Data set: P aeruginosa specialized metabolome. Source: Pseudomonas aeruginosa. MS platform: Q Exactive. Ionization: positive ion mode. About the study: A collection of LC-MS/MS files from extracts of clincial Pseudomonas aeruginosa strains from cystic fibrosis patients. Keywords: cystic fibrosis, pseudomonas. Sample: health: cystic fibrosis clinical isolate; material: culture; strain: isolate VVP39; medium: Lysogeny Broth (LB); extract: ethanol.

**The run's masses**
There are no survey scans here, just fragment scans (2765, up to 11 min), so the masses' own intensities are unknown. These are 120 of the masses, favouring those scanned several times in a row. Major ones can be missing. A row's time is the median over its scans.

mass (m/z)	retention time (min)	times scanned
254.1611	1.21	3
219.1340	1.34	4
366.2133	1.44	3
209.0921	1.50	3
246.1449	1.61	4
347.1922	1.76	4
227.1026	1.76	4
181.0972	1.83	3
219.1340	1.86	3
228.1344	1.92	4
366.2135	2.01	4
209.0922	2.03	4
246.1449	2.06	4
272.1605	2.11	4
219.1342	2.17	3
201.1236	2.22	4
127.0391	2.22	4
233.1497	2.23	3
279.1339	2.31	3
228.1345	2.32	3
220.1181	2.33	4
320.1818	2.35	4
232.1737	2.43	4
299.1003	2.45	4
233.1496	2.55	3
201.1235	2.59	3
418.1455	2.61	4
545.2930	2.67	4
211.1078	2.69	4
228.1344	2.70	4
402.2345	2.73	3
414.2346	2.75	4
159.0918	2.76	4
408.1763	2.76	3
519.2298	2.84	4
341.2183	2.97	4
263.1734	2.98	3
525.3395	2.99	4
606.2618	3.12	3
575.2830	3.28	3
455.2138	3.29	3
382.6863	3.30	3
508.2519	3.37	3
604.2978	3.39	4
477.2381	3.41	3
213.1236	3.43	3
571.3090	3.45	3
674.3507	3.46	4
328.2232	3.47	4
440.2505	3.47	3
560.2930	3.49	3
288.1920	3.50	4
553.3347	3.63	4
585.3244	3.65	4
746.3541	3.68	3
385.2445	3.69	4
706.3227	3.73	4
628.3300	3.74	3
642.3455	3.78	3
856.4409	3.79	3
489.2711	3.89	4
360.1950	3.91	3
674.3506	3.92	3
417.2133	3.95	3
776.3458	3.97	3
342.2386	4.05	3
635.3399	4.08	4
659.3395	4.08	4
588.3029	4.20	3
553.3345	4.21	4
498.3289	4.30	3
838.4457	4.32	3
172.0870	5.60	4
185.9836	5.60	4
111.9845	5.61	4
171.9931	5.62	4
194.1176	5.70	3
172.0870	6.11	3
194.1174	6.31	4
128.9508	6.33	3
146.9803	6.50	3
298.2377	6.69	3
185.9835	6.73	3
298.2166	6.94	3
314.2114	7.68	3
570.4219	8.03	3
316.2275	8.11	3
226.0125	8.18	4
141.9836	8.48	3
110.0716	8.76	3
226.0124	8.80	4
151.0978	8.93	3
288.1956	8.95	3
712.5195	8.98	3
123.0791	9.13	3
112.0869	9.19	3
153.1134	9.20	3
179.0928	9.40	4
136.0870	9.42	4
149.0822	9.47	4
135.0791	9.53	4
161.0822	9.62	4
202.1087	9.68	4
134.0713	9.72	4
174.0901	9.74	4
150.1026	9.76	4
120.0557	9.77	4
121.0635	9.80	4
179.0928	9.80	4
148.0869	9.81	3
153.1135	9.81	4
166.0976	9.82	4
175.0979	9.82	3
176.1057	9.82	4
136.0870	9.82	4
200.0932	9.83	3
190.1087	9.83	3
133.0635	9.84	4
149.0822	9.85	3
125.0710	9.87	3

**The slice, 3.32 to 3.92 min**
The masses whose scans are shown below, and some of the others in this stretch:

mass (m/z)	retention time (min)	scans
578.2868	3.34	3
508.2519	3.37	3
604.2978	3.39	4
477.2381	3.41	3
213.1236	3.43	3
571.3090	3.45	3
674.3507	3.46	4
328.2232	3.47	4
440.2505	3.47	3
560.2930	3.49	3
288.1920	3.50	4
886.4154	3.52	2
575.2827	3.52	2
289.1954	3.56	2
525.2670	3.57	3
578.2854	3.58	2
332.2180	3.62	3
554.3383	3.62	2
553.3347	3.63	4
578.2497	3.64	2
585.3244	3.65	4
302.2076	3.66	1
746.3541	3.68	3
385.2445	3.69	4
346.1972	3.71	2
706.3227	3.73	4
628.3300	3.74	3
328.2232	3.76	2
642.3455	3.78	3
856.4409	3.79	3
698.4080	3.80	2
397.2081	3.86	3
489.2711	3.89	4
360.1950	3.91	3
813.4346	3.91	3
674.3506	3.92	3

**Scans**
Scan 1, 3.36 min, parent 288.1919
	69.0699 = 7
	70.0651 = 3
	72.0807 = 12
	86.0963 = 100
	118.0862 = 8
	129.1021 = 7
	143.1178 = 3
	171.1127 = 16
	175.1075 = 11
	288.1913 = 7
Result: [M+H]+ of C13H25N3O4; a weak lead is Ile-Gly-Val, CCC(C)C(N)C(=O)NCC(=O)NC(C(=O)O)C(C)C or something close to it. Likely class: Polypeptides.
Annotated peaks: 69.0699 = C5H9+ | 72.0807 = C4H10N+ | 86.0963 = C5H12N+ | 118.0862 = C5H12NO2+ | 129.1021 = C6H13N2O+ | 171.1127 = C8H15N2O2+ | 175.1075 = C7H15N2O3+ | 288.1913 = precursor

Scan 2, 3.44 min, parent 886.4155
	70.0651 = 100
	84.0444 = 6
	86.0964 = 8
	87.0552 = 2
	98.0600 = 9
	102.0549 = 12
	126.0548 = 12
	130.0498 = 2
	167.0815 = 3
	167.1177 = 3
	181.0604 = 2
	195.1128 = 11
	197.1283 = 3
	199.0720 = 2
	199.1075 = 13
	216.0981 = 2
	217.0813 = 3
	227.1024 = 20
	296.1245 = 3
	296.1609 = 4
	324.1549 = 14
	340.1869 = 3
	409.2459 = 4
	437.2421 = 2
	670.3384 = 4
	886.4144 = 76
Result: Low-mass fragments fit 126.0548 C6H8NO2+, 102.0549 C4H8NO2+, 98.0600 C5H8NO+, 86.0964 C5H12N+, 84.0444 C4H6NO+, 70.0651 C4H8N+.

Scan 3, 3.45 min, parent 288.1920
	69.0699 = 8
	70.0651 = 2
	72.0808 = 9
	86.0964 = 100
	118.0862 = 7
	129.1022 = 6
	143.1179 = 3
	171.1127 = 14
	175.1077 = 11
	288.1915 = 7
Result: [M+H]+ of C13H25N3O4; a weak lead is Ile-Gly-Val, CCC(C)C(N)C(=O)NCC(=O)NC(C(=O)O)C(C)C or something close to it. Likely class: Polypeptides.
Annotated peaks: 69.0699 = C5H9+ | 72.0808 = C4H10N+ | 86.0964 = C5H12N+ | 118.0862 = C5H12NO2+ | 129.1022 = C6H13N2O+ | 171.1127 = C8H15N2O2+ | 175.1077 = C7H15N2O3+ | 288.1915 = precursor

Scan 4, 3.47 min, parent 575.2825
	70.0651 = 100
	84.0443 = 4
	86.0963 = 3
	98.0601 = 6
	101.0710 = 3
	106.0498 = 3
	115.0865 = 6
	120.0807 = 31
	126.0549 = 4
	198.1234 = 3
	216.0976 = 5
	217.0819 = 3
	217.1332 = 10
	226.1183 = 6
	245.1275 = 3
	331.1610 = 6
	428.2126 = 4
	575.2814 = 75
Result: Likely NC(=O)CCC(NC(=O)C1CCCN1C(=O)C1CCCN1C(=O)C(N)Cc1ccccc1)C(=O)NC(CO)C(=O)O or a close isomer (C27H38N6O8, [M+H]+). Likely class: Polypeptides.
Annotated peaks: 70.0651 = C4H8N+ | 98.0601 = C5H8NO+ | 115.0865 = C5H11N2O+ | 120.0807 = C8H10N+ | 216.0976 = C8H14N3O4+ | 217.1332 = C13H17N2O+ | 226.1183 = C10H16N3O3+ | 331.1610 = C13H23N4O6+ | 575.2814 = precursor

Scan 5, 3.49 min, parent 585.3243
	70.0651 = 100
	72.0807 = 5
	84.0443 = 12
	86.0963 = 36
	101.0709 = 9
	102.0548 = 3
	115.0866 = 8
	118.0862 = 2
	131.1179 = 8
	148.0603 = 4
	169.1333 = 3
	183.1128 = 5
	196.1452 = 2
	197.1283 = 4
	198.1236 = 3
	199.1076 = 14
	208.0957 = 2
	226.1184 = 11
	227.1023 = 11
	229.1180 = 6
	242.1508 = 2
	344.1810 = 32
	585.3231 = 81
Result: Ion C26H45N6O9+, likely [M+H]+ of C26H44N6O9; structure open. Likely class: Carboxylic acids and derivatives.
Chance of each structure for C26H44N6O9 [M+H]+: CC(C)CC(N)C(=O)NC(CCC(N)=O)C(=O)N1CCCC1C(=O)NC(CCC(=O)O)C(=O)NC(C(=O)O)C(C)C (in silico), p=10% | other, p=90%
Annotated peaks: 70.0651 = C4H8N+ | 72.0807 = C4H10N+ | 84.0443 = C4H6NO+ | 86.0963 = C5H12N+ | 101.0709 = C4H9N2O+ | 115.0866 = C5H11N2O+ | 131.1179 = C6H15N2O+ | 183.1128 = C9H15N2O2+ | 199.1076 = C9H15N2O3+ | 226.1184 = C10H16N3O3+ | 227.1023 = C10H15N2O4+ | 229.1180 = C10H17N2O4+ | 344.1810 = C15H26N3O6+ | 585.3231 = precursor

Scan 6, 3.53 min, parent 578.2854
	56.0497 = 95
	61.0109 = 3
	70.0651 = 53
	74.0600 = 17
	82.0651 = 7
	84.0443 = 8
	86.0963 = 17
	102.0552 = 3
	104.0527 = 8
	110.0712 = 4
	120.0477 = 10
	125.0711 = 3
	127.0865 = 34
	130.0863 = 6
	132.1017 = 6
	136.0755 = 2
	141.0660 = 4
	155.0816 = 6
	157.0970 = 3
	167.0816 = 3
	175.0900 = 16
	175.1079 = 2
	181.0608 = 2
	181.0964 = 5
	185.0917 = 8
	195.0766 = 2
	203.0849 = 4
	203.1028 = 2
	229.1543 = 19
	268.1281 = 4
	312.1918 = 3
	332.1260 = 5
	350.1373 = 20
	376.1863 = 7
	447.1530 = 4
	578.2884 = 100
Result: Ion C24H44N5O9S+, likely [M+H]+ of C24H43N5O9S; structure open. Likely class: Polypeptides. A better scan would help confirm this.
Chance of each structure for C24H43N5O9S [M+H]+: CC(C)CC(NC(=O)C1CCCN1C(=O)C(CCS(C)=O)NC(=O)C(NC(=O)C(N)C(C)O)C(C)O)C(=O)O (in silico), p=9% | CCC(C)C(NC(=O)C1CCCN1C(=O)C(CCS(C)=O)NC(=O)C(NC(=O)C(N)C(C)O)C(C)O)C(=O)O (in silico), p=3% | other, p=88%
Annotated peaks: 56.0497 = C3H6N+ | 70.0651 = C4H8N+ | 74.0600 = C3H8NO+ | 82.0651 = C5H8N+ | 84.0443 = C4H6NO+ | 86.0963 = C5H12N+ | 104.0527 = C4H10NS+ | 110.0712 = C5H8N3+ | 120.0477 = C4H10NOS+ | 127.0865 = C6H11N2O+ | 130.0863 = C6H12NO2+ | 132.1017 = C6H14NO2+ | 141.0660 = C6H9N2O2+ | 155.0816 = C7H11N2O2+ | 175.0900 = C7H15N2OS+ | 181.0964 = C9H13N2O2+ | 185.0917 = C8H13N2O3+ | 229.1543 = C11H21N2O3+ | 350.1373 = C13H24N3O6S+ | 376.1863 = C11H30N5O7S+ | 578.2884 = precursor

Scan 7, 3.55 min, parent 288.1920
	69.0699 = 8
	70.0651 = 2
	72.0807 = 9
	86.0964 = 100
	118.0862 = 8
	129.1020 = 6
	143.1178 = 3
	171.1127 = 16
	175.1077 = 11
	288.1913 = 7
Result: [M+H]+ of C13H25N3O4; a weak lead is Ile-Gly-Val, CCC(C)C(N)C(=O)NCC(=O)NC(C(=O)O)C(C)C or something close to it.
Annotated peaks: 69.0699 = C5H9+ | 72.0807 = C4H10N+ | 86.0964 = C5H12N+ | 118.0862 = C5H12NO2+ | 129.1020 = C6H13N2O+ | 171.1127 = C8H15N2O2+ | 175.1077 = C7H15N2O3+ | 288.1913 = precursor

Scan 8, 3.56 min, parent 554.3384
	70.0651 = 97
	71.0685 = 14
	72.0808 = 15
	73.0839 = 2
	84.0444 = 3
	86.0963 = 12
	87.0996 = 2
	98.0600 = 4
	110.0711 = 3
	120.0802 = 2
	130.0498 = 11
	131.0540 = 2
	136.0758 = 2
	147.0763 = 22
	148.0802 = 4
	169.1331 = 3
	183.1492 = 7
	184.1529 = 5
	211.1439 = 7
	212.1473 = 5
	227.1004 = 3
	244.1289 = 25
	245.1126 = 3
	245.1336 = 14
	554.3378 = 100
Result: The ion is C26H45N6O7+. The selected precursor is its M+1 isotope peak.

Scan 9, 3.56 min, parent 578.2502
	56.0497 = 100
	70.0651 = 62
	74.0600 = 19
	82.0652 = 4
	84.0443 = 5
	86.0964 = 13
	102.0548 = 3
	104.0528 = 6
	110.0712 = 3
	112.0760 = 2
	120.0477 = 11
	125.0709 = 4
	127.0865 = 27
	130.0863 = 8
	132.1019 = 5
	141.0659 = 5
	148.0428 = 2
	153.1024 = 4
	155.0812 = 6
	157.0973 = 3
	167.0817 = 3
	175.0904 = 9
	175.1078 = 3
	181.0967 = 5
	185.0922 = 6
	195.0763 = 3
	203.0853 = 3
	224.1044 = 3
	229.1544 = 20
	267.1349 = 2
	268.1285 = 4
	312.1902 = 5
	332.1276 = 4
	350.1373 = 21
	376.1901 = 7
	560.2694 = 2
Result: Ion C23H40N5O10S+, likely [M+H]+ of C23H39N5O10S; structure open. A better scan would help confirm this.
Annotated peaks: 56.0497 = C3H6N+ | 70.0651 = C4H8N+ | 74.0600 = C3H8NO+ | 82.0652 = C5H8N+ | 84.0443 = C4H6NO+ | 86.0964 = C5H12N+ | 104.0528 = C4H10NS+ | 120.0477 = C4H10NOS+ | 127.0865 = C6H11N2O+ | 130.0863 = C6H12NO2+ | 132.1019 = C6H14NO2+ | 141.0659 = C6H9N2O2+ | 155.0812 = C7H11N2O2+ | 175.0904 = C7H15N2OS+ | 181.0967 = C9H13N2O2+ | 185.0922 = C8H13N2O3+ | 229.1544 = C11H21N2O3+ | 268.1285 = C12H18N3O4+ | 350.1373 = C13H24N3O6S+ | 376.1901 = C16H30N3O5S+

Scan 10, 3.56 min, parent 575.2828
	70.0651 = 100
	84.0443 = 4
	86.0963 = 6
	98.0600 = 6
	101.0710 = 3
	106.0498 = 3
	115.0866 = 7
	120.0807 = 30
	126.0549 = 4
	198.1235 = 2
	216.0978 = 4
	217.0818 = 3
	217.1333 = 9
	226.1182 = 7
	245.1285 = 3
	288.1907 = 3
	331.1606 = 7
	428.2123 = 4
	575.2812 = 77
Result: Likely NC(=O)CCC(NC(=O)C1CCCN1C(=O)C1CCCN1C(=O)C(N)Cc1ccccc1)C(=O)NC(CO)C(=O)O or a close isomer (C27H38N6O8, [M+H]+). Likely class: Polypeptides.
Annotated peaks: 70.0651 = C4H8N+ | 86.0963 = C5H12N+ | 98.0600 = C5H8NO+ | 115.0866 = C5H11N2O+ | 120.0807 = C8H10N+ | 216.0978 = C8H14N3O4+ | 217.1333 = C13H17N2O+ | 226.1182 = C10H16N3O3+ | 331.1606 = C13H23N4O6+ | 575.2812 = precursor

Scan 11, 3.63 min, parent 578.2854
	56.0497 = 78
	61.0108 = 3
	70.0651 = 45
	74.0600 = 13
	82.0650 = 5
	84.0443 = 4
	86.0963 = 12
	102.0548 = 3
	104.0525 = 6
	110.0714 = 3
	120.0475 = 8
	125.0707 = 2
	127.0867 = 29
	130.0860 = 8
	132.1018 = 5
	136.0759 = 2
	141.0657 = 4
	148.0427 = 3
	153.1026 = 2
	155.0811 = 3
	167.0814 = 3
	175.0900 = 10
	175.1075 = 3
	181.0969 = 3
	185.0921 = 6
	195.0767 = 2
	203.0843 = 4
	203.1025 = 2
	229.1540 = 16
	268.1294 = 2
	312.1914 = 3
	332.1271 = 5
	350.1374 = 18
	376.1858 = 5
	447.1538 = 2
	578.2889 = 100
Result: Low-mass fragments fit 141.0657 C6H9N2O2+, 132.1018 C6H14NO2+, 130.0860 C6H12NO2+, 127.0867 C6H11N2O+, 86.0963 C5H12N+, 84.0443 C4H6NO+, 82.0650 C5H8N+, 74.0600 C3H8NO+, 70.0651 C4H8N+, 56.0497 C3H6N+.

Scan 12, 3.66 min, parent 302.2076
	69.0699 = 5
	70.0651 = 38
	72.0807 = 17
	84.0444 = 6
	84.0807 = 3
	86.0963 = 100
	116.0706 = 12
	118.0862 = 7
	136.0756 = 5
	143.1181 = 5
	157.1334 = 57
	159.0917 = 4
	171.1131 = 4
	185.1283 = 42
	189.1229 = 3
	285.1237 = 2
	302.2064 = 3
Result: Ion C14H28N3O4+, likely [M+H]+ of C14H27N3O4; structure open.
Annotated peaks: 69.0699 = C5H9+ | 70.0651 = C4H8N+ | 72.0807 = C4H10N+ | 84.0444 = C4H6NO+ | 86.0963 = C5H12N+ | 116.0706 = C5H10NO2+ | 118.0862 = C5H12NO2+ | 136.0756 = C8H10NO+ | 143.1181 = C7H15N2O+ | 157.1334 = C8H17N2O+ | 171.1131 = C8H15N2O2+ | 185.1283 = C9H17N2O2+ | 302.2064 = precursor

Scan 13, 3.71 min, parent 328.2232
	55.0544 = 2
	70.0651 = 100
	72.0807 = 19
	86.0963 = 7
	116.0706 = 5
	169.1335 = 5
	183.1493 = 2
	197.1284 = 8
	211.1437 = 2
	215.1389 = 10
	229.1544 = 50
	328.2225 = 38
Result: The ion is C16H30N3O4+. Likely class: Carboxylic acids and derivatives.
Annotated peaks: 70.0651 = C4H8N+ | 72.0807 = C4H10N+ | 86.0963 = C5H12N+ | 116.0706 = C5H10NO2+ | 169.1335 = C9H17N2O+ | 197.1284 = C10H17N2O2+ | 215.1389 = C10H19N2O3+ | 229.1544 = C11H21N2O3+ (loss of C5H9NO) | 328.2225 = precursor

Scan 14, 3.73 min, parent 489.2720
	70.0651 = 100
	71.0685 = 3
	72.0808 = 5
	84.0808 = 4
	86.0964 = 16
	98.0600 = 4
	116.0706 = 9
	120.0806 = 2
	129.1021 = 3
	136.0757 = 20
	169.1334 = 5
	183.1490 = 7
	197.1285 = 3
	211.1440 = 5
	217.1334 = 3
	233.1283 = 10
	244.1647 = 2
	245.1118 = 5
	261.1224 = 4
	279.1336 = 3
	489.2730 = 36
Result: [M+H]+ of C25H36N4O6; a weak lead is CC(C)CC(N)C(=O)N1CCCC1C(=O)NC(Cc1ccc(O)cc1)C(=O)N1CCCC1C(=O)O or something close to it.
Annotated peaks: 70.0651 = C4H8N+ | 72.0808 = C4H10N+ | 86.0964 = C5H12N+ | 116.0706 = C5H10NO2+ | 136.0757 = C8H10NO+ | 169.1334 = C9H17N2O+ | 183.1490 = C10H19N2O+ | 211.1440 = C11H19N2O2+ | 233.1283 = C13H17N2O2+ | 261.1224 = C14H17N2O3+ | 489.2730 = precursor

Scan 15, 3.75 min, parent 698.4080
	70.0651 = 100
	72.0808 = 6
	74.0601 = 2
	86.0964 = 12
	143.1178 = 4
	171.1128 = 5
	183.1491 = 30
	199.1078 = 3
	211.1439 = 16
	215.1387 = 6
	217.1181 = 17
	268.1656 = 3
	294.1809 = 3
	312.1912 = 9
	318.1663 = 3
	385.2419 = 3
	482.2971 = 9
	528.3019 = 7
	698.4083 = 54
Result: Ion C32H56N7O10+, likely [M+H]+ of C32H55N7O10; structure open.
Annotated peaks: 70.0651 = C4H8N+ | 72.0808 = C4H10N+ | 86.0964 = C5H12N+ | 143.1178 = C7H15N2O+ | 171.1128 = C8H15N2O2+ | 183.1491 = C10H19N2O+ | 211.1439 = C11H19N2O2+ | 215.1387 = C10H19N2O3+ | 217.1181 = C9H17N2O4+ | 312.1912 = C15H26N3O4+ | 528.3019 = C24H42N5O8+ | 698.4083 = precursor

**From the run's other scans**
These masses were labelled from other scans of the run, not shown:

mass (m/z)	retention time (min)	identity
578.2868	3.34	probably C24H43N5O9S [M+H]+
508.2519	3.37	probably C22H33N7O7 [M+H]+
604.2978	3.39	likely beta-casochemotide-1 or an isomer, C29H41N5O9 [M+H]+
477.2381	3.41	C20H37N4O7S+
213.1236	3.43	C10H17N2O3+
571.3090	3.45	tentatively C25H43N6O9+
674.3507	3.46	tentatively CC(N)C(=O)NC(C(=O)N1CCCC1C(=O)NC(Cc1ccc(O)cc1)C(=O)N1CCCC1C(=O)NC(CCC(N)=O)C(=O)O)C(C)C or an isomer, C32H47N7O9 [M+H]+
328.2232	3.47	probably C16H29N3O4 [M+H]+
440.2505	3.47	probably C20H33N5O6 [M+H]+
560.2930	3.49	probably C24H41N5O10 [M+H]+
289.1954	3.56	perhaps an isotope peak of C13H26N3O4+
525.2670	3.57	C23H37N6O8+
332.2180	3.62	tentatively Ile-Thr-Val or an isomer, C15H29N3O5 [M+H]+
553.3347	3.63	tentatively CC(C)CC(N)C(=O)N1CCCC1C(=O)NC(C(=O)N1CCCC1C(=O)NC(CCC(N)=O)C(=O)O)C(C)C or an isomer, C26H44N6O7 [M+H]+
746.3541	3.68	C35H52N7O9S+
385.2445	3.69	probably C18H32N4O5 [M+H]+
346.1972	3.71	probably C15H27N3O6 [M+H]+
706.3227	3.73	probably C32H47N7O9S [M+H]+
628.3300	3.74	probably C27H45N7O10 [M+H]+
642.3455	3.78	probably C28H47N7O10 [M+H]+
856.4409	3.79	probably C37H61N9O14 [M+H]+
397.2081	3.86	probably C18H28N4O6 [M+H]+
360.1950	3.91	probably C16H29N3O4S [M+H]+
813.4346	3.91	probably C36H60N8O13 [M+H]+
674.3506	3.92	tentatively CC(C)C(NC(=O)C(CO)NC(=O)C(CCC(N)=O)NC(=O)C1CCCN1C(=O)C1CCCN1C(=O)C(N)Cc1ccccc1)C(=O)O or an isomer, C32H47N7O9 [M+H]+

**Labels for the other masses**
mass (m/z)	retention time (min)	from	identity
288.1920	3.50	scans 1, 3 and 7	tentatively Ile-Gly-Val or an isomer, C13H25N3O4 [M+H]+
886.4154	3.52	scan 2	unassigned
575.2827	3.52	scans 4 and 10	likely NC(=O)CCC(NC(=O)C1CCCN1C(=O)C1CCCN1C(=O)C(N)Cc1ccccc1)C(=O)NC(CO)C(=O)O or an isomer, C27H38N6O8 [M+H]+
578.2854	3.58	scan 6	probably C24H43N5O9S [M+H]+
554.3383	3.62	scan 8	perhaps an isotope peak of C26H45N6O7+
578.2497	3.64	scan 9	probably C23H39N5O10S [M+H]+
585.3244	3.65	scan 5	probably C26H44N6O9 [M+H]+
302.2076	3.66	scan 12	probably C14H27N3O4 [M+H]+
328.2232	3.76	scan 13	C16H30N3O4+
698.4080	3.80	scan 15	probably C32H55N7O10 [M+H]+
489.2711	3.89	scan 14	tentatively CC(C)CC(N)C(=O)N1CCCC1C(=O)NC(Cc1ccc(O)cc1)C(=O)N1CCCC1C(=O)O or an isomer, C25H36N4O6 [M+H]+